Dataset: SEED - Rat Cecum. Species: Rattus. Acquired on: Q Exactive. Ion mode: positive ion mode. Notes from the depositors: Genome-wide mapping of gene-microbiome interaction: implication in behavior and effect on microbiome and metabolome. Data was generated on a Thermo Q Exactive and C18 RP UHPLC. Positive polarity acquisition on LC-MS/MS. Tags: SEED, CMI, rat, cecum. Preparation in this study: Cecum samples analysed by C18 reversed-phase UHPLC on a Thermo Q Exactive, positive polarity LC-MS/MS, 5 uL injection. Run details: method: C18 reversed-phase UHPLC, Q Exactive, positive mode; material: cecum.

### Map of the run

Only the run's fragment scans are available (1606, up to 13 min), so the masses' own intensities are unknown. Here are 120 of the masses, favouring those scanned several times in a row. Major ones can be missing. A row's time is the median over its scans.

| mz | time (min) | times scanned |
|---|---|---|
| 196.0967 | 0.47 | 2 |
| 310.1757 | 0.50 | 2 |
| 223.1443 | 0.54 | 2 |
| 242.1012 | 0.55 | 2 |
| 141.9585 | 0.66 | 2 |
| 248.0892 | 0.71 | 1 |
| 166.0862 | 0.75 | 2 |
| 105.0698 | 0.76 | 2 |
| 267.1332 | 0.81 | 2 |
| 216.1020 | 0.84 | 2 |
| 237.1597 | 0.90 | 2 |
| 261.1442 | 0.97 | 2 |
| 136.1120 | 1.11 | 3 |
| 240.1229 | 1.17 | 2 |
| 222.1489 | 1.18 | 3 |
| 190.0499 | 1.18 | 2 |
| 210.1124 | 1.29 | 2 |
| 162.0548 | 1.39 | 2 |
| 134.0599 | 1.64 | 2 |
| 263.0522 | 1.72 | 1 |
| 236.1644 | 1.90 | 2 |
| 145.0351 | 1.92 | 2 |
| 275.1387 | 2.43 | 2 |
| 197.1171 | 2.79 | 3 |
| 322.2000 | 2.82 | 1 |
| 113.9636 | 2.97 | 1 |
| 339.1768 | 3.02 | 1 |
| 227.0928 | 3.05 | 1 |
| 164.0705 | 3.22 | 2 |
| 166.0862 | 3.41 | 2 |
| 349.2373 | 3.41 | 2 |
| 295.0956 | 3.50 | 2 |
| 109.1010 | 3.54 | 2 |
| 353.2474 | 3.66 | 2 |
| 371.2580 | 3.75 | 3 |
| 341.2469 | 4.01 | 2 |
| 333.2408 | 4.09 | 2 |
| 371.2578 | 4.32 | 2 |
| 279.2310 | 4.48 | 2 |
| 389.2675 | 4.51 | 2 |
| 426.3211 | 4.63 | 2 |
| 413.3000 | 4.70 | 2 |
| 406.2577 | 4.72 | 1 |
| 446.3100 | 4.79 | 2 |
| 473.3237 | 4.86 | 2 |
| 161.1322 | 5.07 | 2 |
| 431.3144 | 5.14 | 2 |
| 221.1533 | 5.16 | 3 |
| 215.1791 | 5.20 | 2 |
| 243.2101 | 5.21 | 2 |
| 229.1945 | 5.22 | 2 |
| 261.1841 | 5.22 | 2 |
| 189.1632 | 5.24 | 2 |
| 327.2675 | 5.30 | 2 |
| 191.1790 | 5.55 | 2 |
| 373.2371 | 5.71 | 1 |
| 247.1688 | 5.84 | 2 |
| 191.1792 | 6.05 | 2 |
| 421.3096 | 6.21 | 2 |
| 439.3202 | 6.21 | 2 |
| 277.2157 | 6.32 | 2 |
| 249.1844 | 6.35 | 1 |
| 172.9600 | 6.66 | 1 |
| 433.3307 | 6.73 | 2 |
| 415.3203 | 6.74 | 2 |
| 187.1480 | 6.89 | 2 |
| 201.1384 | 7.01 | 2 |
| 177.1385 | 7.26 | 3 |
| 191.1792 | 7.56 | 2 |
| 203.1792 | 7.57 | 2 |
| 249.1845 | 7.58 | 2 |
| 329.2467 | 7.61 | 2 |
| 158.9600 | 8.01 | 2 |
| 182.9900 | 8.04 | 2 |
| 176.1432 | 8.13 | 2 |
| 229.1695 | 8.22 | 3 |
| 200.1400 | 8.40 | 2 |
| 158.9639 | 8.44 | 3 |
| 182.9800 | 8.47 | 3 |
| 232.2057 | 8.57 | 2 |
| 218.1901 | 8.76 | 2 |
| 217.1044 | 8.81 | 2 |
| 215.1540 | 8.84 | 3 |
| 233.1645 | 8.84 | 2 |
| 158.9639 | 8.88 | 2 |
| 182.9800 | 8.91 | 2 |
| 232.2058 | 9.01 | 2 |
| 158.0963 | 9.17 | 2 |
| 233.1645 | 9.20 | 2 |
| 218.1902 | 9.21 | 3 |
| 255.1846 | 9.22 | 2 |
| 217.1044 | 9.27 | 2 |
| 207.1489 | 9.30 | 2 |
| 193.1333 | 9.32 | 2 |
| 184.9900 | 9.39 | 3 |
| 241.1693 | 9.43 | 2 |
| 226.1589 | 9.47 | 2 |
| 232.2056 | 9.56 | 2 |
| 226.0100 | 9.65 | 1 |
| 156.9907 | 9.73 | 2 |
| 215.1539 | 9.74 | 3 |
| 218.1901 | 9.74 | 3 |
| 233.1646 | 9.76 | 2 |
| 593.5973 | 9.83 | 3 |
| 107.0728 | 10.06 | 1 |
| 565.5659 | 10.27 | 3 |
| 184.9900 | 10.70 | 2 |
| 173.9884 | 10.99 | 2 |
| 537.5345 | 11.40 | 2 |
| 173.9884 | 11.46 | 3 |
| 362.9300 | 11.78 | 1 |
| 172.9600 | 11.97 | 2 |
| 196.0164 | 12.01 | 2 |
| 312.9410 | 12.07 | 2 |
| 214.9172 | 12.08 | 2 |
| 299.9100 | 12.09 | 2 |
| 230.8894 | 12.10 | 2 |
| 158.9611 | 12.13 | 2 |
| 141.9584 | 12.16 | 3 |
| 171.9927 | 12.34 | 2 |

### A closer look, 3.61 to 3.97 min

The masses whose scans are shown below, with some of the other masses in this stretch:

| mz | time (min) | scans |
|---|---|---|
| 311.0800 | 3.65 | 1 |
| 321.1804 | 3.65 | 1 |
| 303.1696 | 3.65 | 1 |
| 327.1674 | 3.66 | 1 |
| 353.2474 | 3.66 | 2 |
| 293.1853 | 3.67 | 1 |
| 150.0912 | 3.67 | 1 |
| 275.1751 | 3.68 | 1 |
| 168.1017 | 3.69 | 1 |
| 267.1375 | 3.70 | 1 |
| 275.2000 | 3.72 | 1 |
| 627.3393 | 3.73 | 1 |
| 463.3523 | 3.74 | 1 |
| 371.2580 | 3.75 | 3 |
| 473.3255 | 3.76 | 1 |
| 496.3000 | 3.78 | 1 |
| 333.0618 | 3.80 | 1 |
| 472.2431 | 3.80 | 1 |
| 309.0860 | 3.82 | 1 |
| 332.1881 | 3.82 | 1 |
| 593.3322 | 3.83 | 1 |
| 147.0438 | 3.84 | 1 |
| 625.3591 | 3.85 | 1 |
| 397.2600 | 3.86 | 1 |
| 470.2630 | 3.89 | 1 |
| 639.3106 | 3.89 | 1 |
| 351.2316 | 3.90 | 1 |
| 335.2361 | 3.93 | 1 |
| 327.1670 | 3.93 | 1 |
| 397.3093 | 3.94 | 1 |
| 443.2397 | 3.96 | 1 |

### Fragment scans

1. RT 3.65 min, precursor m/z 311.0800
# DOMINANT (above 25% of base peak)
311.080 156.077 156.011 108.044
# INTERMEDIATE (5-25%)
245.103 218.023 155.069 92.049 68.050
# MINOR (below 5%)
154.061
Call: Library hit: Sulfadimethoxine; C12H14N4O4S; [M+H]+; COc1cc(NS(=O)(=O)c2ccc(N)cc2)nc(OC)n1. Alternative with the same formula: Sulfadoxine (COc1ncnc(NS(=O)(=O)c2ccc(N)cc2)c1OC). Compound class: Benzenoids > Benzene and substituted derivatives.
Peak assignments:
  311.080 = C12H15N4O4S+ precursor
  245.103 = C12H13N4O2+ (H2O2S lost)
  218.023 = C6H8N3O4S+ (C6H7N lost)
  156.077 = C6H10N3O2+
  156.011 = C6H6NO2S+
  154.061 = C6H8N3O2+
  108.044 = C6H6NO+
  92.049 = C6H6N+

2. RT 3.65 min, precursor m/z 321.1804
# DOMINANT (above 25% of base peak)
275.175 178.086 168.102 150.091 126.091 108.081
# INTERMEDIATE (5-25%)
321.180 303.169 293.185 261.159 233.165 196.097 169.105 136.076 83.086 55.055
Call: C17H25N2O4+; most likely C17H24N2O4 as [M+H]+. No structure assigned. Estimated probability 0.92.
Peak assignments:
  321.180 = C17H25N2O4+ precursor
  303.169 = C17H23N2O3+ (H2O lost)
  293.185 = C16H25N2O3+ (CO lost)
  275.175 = C16H23N2O2+ (CH2O2 lost)
  261.159 = C15H21N2O2+ (C2H4O2 lost)
  233.165 = C14H21N2O+ (C3H4O3 lost)
  196.097 = C10H14NO3+
  178.086 = C10H12NO2+
  168.102 = C9H14NO2+
  150.091 = C9H12NO+
  136.076 = C8H10NO+
  126.091 = C7H12NO+
  108.081 = C7H10N+
  83.086 = C6H11+
  55.055 = C4H7+

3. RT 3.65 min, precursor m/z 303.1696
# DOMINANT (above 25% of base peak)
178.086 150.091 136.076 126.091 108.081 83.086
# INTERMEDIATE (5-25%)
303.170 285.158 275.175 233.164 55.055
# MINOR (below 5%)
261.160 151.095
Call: Comes out with scan 2, and the two masses fit one molecule, C17H24N2O4, as [M+H]+ there and [M+H-H2O]+ here. So this ion is probably C17H23N2O3+.
Peak assignments:
  303.170 = C17H23N2O3+ precursor
  285.158 = C17H21N2O2+ (H2O lost)
  275.175 = C16H23N2O2+ (CO lost)
  261.160 = C15H21N2O2+ (C2H2O lost)
  233.164 = C14H21N2O+ (C3H2O2 lost)
  178.086 = C10H12NO2+
  150.091 = C9H12NO+
  136.076 = C8H10NO+
  126.091 = C7H12NO+
  108.081 = C7H10N+
  83.086 = C6H11+
  55.055 = C4H7+

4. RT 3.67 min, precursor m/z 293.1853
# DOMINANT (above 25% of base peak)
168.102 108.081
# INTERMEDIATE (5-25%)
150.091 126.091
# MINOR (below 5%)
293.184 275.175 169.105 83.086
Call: Ion formula C16H25N2O3+; adduct and structure open. Estimated probability 0.98.
Peak assignments:
  293.184 = C16H25N2O3+ precursor
  275.175 = C16H23N2O2+ (H2O lost)
  168.102 = C9H14NO2+
  150.091 = C9H12NO+
  126.091 = C7H12NO+
  108.081 = C7H10N+
  83.086 = C6H11+

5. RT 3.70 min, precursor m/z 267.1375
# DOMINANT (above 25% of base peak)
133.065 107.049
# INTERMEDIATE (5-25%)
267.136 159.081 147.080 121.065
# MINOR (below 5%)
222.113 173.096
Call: Ion formula C18H19O2+; adduct and structure open. Estimated probability 1.00.
Peak assignments:
  267.136 = C18H19O2+ precursor
  173.096 = C12H13O+ (C6H6O lost)
  159.081 = C11H11O+
  147.080 = C10H11O+
  133.065 = C9H9O+
  121.065 = C8H9O+
  107.049 = C7H7O+

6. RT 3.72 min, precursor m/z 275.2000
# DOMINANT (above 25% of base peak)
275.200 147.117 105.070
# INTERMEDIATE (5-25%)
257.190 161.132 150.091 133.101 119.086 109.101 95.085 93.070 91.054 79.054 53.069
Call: Ion formula C18H27O2+; adduct and structure open. Estimated probability 1.00. Likely class: Fatty Acyls.
Peak assignments:
  275.200 = C18H27O2+ precursor
  257.190 = C18H25O+ (H2O lost)
  161.132 = C12H17+
  147.117 = C11H15+
  133.101 = C10H13+
  119.086 = C9H11+
  109.101 = C8H13+
  105.070 = C8H9+
  95.085 = C7H11+
  93.070 = C7H9+
  91.054 = C7H7+
  79.054 = C6H7+

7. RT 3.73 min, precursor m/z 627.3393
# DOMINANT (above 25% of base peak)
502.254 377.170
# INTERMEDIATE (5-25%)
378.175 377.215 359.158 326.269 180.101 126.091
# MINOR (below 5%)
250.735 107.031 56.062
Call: Best ion formula, uncertain: C33H47N4O8+. Estimated probability 0.63.
Peak assignments:
  502.254 = C26H36N3O7+
  377.170 = C19H25N2O6+
  326.269 = C19H36NO3+
  180.101 = C10H14NO2+
  126.091 = C7H12NO+

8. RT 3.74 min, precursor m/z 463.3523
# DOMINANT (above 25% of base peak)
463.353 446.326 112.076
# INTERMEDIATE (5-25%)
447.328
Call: Best ion formula, uncertain: C27H47N2O4+. Estimated probability 0.82.
Peak assignments:
  463.353 = C27H47N2O4+ precursor
  446.326 = C27H44NO4+ (NH3 lost)
  112.076 = C6H10NO+

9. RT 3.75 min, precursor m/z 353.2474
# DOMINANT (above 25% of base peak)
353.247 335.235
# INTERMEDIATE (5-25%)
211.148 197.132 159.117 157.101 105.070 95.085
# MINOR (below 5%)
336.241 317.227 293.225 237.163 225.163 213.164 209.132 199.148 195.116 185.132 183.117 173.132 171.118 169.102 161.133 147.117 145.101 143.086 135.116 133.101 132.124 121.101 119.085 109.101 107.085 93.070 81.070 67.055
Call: Ion formula C24H33O2+; adduct and structure open. Estimated probability 0.99. Likely class: Steroids and steroid derivatives.
Peak assignments:
  353.247 = C24H33O2+ precursor
  335.235 = C24H31O+ (H2O lost)
  317.227 = C24H29+ (2 H2O lost)
  293.225 = C22H29+ (C2H4O2 lost)
  237.163 = C18H21+
  225.163 = C17H21+
  213.164 = C16H21+
  211.148 = C16H19+
  209.132 = C16H17+
  199.148 = C15H19+
  197.132 = C15H17+
  195.116 = C15H15+
  185.132 = C14H17+
  183.117 = C14H15+
  173.132 = C13H17+
  169.102 = C13H13+
  161.133 = C12H17+
  159.117 = C12H15+
  157.101 = C12H13+
  147.117 = C11H15+
  145.101 = C11H13+
  143.086 = C11H11+
  135.116 = C10H15+
  133.101 = C10H13+
  121.101 = C9H13+
  119.085 = C9H11+
  109.101 = C8H13+
  107.085 = C8H11+
  105.070 = C8H9+
  95.085 = C7H11+
  93.070 = C7H9+
  81.070 = C6H9+
  67.055 = C5H7+

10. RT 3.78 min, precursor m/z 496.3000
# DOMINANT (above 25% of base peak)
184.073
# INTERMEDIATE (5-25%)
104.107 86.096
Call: Lipid PC 15:0 (C23H46NO8P, [M+H]+); chains and positions are not fixed. Estimated probability 0.95.
Peak assignments:
  184.073 = C5H15NO4P+
  104.107 = C5H14NO+
  86.096 = C5H12N+

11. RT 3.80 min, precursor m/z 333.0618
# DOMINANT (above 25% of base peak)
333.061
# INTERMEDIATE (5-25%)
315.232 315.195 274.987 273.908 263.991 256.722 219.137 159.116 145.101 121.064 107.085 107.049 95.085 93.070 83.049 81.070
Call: Likely Sulfadimethoxine, COc1cc(NS(=O)(=O)c2ccc(N)cc2)nc(OC)n1 (C12H14N4O4S, [M+Na]+). Estimated probability 0.74. Likely class: Benzene and substituted derivatives. This ion alone may not settle the call.
Peak assignments:
  333.061 = C12H14N4NaO4S+ precursor
  121.064 = C8H9O+
  107.085 = C8H11+
  107.049 = C7H7O+
  95.085 = C7H11+
  93.070 = C7H9+
  83.049 = C5H7O+
  81.070 = C6H9+

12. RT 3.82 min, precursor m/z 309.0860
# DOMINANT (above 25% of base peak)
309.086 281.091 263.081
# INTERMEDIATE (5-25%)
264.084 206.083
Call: Likely Flazin, O=C(O)c1cc2c([nH]c3ccccc32)c(-c2ccc(CO)o2)n1 (C17H12N2O4, [M+H]+). Estimated probability 0.76.
Peak assignments:
  309.086 = C17H13N2O4+ precursor
  281.091 = C16H13N2O3+ (CO lost)
  263.081 = C16H11N2O2+ (CH2O2 lost)
Possible structures for C17H12N2O4 [M+H]+ (probability):
  0.76 Flazin, O=C(O)c1cc2c([nH]c3ccccc32)c(-c2ccc(CO)o2)n1
  0.24 not listed

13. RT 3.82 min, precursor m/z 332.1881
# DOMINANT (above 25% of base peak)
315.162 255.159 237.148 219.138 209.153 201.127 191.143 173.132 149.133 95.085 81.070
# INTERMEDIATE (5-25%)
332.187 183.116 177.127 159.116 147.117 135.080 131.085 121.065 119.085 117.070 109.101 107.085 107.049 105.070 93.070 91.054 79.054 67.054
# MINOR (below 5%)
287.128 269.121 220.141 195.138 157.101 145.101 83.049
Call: Ion formula C16H30NO4S+; adduct and structure open. Estimated probability 0.90.
Peak assignments:
  332.187 = C16H30NO4S+ precursor
  315.162 = C16H27O4S+ (NH3 lost)
  269.121 = C14H21O3S+
  255.159 = C14H23O4+ (C2H7NS lost)
  237.148 = C14H21O3+
  219.138 = C14H19O2+
  209.153 = C13H21O2+
  201.127 = C14H17O+
  195.138 = C12H19O2+
  191.143 = C13H19O+
  183.116 = C14H15+
  177.127 = C12H17O+
  173.132 = C13H17+
  159.116 = C12H15+
  157.101 = C12H13+
  149.133 = C11H17+
  147.117 = C11H15+
  145.101 = C11H13+
  135.080 = C9H11O+
  131.085 = C10H11+
  121.065 = C8H9O+
  119.085 = C9H11+
  117.070 = C9H9+
  109.101 = C8H13+
  107.085 = C8H11+
  107.049 = C7H7O+
  105.070 = C8H9+
  95.085 = C7H11+
  93.070 = C7H9+
  91.054 = C7H7+
  83.049 = C5H7O+
  81.070 = C6H9+
  79.054 = C6H7+
  67.054 = C5H7+

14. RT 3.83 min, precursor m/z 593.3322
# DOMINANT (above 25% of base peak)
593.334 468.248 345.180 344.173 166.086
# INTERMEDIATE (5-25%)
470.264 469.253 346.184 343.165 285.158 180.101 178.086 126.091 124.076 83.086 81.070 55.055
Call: Tentatively Urobilinogen, CCC1=C(C)C(Cc2[nH]c(Cc3[nH]c(CC4NC(=O)C(C)=C4CC)c(C)c3CCC(=O)O)c(CCC(=O)O)c2C)NC1=O (C33H44N4O6, [M+H]+). Estimated probability 0.54. Likely class: Tetrapyrroles and derivatives.
Peak assignments:
  593.334 = C33H45N4O6+ precursor
  470.264 = C26H36N3O5+
  468.248 = C26H34N3O5+
  345.180 = C19H25N2O4+
  344.173 = C19H24N2O4+•
  343.165 = C19H23N2O4+
  180.101 = C10H14NO2+
  178.086 = C10H12NO2+
  166.086 = C9H12NO2+
  126.091 = C7H12NO+
  124.076 = C7H10NO+
  83.086 = C6H11+
  81.070 = C6H9+
  55.055 = C4H7+
Possible structures for C33H44N4O6 [M+H]+ (probability):
  0.54 Urobilinogen, CCC1=C(C)C(Cc2[nH]c(Cc3[nH]c(CC4NC(=O)C(C)=C4CC)c(C)c3CCC(=O)O)c(CCC(=O)O)c2C)NC1=O
  0.46 not listed

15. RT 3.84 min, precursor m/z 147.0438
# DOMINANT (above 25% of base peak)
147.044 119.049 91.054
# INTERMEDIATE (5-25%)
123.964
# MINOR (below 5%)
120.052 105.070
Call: Ion formula C9H7O2+; adduct and structure open. Estimated probability 1.00.
Peak assignments:
  147.044 = C9H7O2+ precursor
  119.049 = C8H7O+ (CO lost)
  91.054 = C7H7+ (C2O2 lost)

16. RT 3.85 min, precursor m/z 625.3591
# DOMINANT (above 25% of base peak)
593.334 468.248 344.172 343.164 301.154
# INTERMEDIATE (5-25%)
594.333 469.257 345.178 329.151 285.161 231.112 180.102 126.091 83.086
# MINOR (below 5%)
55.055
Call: C34H49N4O7+; most likely C34H48N4O7 as [M+H]+. No structure assigned. Estimated probability 0.98. Likely class: Tetrapyrroles and derivatives.
Peak assignments:
  593.334 = C33H45N4O6+ (CH4O lost)
  469.257 = C28H37O6+
  468.248 = C26H34N3O5+
  344.172 = C19H24N2O4+•
  343.164 = C19H23N2O4+
  329.151 = C18H21N2O4+
  301.154 = C17H21N2O3+
  285.161 = C17H21N2O2+
  231.112 = C13H15N2O2+
  180.102 = C10H14NO2+
  126.091 = C7H12NO+
  83.086 = C6H11+
  55.055 = C4H7+

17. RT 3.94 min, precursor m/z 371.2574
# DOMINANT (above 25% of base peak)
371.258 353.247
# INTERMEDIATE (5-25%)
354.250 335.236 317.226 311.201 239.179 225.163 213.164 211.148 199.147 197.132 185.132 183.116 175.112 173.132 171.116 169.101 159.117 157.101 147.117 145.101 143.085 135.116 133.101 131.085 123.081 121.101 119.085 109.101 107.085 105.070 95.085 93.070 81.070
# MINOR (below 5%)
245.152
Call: Ion formula C24H35O3+; adduct and structure open. Estimated probability 1.00.
Peak assignments:
  371.258 = C24H35O3+ precursor
  353.247 = C24H33O2+ (H2O lost)
  335.236 = C24H31O+ (2 H2O lost)
  317.226 = C24H29+ (3 H2O lost)
  311.201 = C21H27O2+ (C3H8O lost)
  245.152 = C16H21O2+
  239.179 = C18H23+
  225.163 = C17H21+
  213.164 = C16H21+
  211.148 = C16H19+
  199.147 = C15H19+
  197.132 = C15H17+
  185.132 = C14H17+
  183.116 = C14H15+
  175.112 = C12H15O+
  173.132 = C13H17+
  171.116 = C13H15+
  169.101 = C13H13+
  159.117 = C12H15+
  157.101 = C12H13+
  147.117 = C11H15+
  145.101 = C11H13+
  143.085 = C11H11+
  135.116 = C10H15+
  133.101 = C10H13+
  131.085 = C10H11+
  123.081 = C8H11O+
  121.101 = C9H13+
  119.085 = C9H11+
  109.101 = C8H13+
  107.085 = C8H11+
  105.070 = C8H9+
  95.085 = C7H11+
  93.070 = C7H9+
  81.070 = C6H9+

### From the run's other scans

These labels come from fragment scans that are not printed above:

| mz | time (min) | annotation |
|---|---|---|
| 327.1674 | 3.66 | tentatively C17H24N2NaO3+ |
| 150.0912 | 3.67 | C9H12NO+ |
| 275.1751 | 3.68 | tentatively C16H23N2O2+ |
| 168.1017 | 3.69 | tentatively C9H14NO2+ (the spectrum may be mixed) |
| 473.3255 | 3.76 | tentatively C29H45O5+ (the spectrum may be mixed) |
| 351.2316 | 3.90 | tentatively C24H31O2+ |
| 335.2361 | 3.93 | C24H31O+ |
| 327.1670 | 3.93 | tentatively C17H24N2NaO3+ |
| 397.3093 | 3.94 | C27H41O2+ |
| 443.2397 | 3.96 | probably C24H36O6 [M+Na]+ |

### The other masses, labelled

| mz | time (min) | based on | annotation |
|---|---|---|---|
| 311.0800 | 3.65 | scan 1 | putatively Sulfadimethoxine or an isomer, C12H14N4O4S [M+H]+, often an added standard |
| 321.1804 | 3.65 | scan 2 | probably C17H24N2O4 [M+H]+ |
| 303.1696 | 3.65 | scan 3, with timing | probably [M+H-H2O]+ of the molecule that gives 321.1804 (C17H24N2O4) |
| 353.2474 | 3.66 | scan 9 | C24H33O2+ |
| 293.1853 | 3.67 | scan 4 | C16H25N2O3+ |
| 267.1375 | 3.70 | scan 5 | C18H19O2+ |
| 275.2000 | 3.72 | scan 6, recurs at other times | C18H27O2+ (perhaps background, or a peak's tail) |
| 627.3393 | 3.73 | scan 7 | tentatively C33H47N4O8+ |
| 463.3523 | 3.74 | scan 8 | tentatively C27H47N2O4+ |
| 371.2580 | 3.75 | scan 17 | C24H35O3+ |
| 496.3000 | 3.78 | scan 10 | PC 15:0, C23H46NO8P [M+H]+ |
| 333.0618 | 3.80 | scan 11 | likely Sulfadimethoxine, C12H14N4O4S [M+Na]+, often an added standard |
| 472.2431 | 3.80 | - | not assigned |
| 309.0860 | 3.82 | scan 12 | likely Flazin, C17H12N2O4 [M+H]+ |
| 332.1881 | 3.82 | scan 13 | C16H30NO4S+ |
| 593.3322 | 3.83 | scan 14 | tentatively Urobilinogen, C33H44N4O6 [M+H]+ |
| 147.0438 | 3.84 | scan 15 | C9H7O2+ |
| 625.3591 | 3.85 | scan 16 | probably C34H48N4O7 [M+H]+ |
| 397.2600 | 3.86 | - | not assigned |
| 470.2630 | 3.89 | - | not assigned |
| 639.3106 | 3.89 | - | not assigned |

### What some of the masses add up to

- At 3.65 min, 2 masses probably come from one molecule, C17H24N2O4: 321.1804 [M+H]+ and 303.1696 [M+H-H2O]+.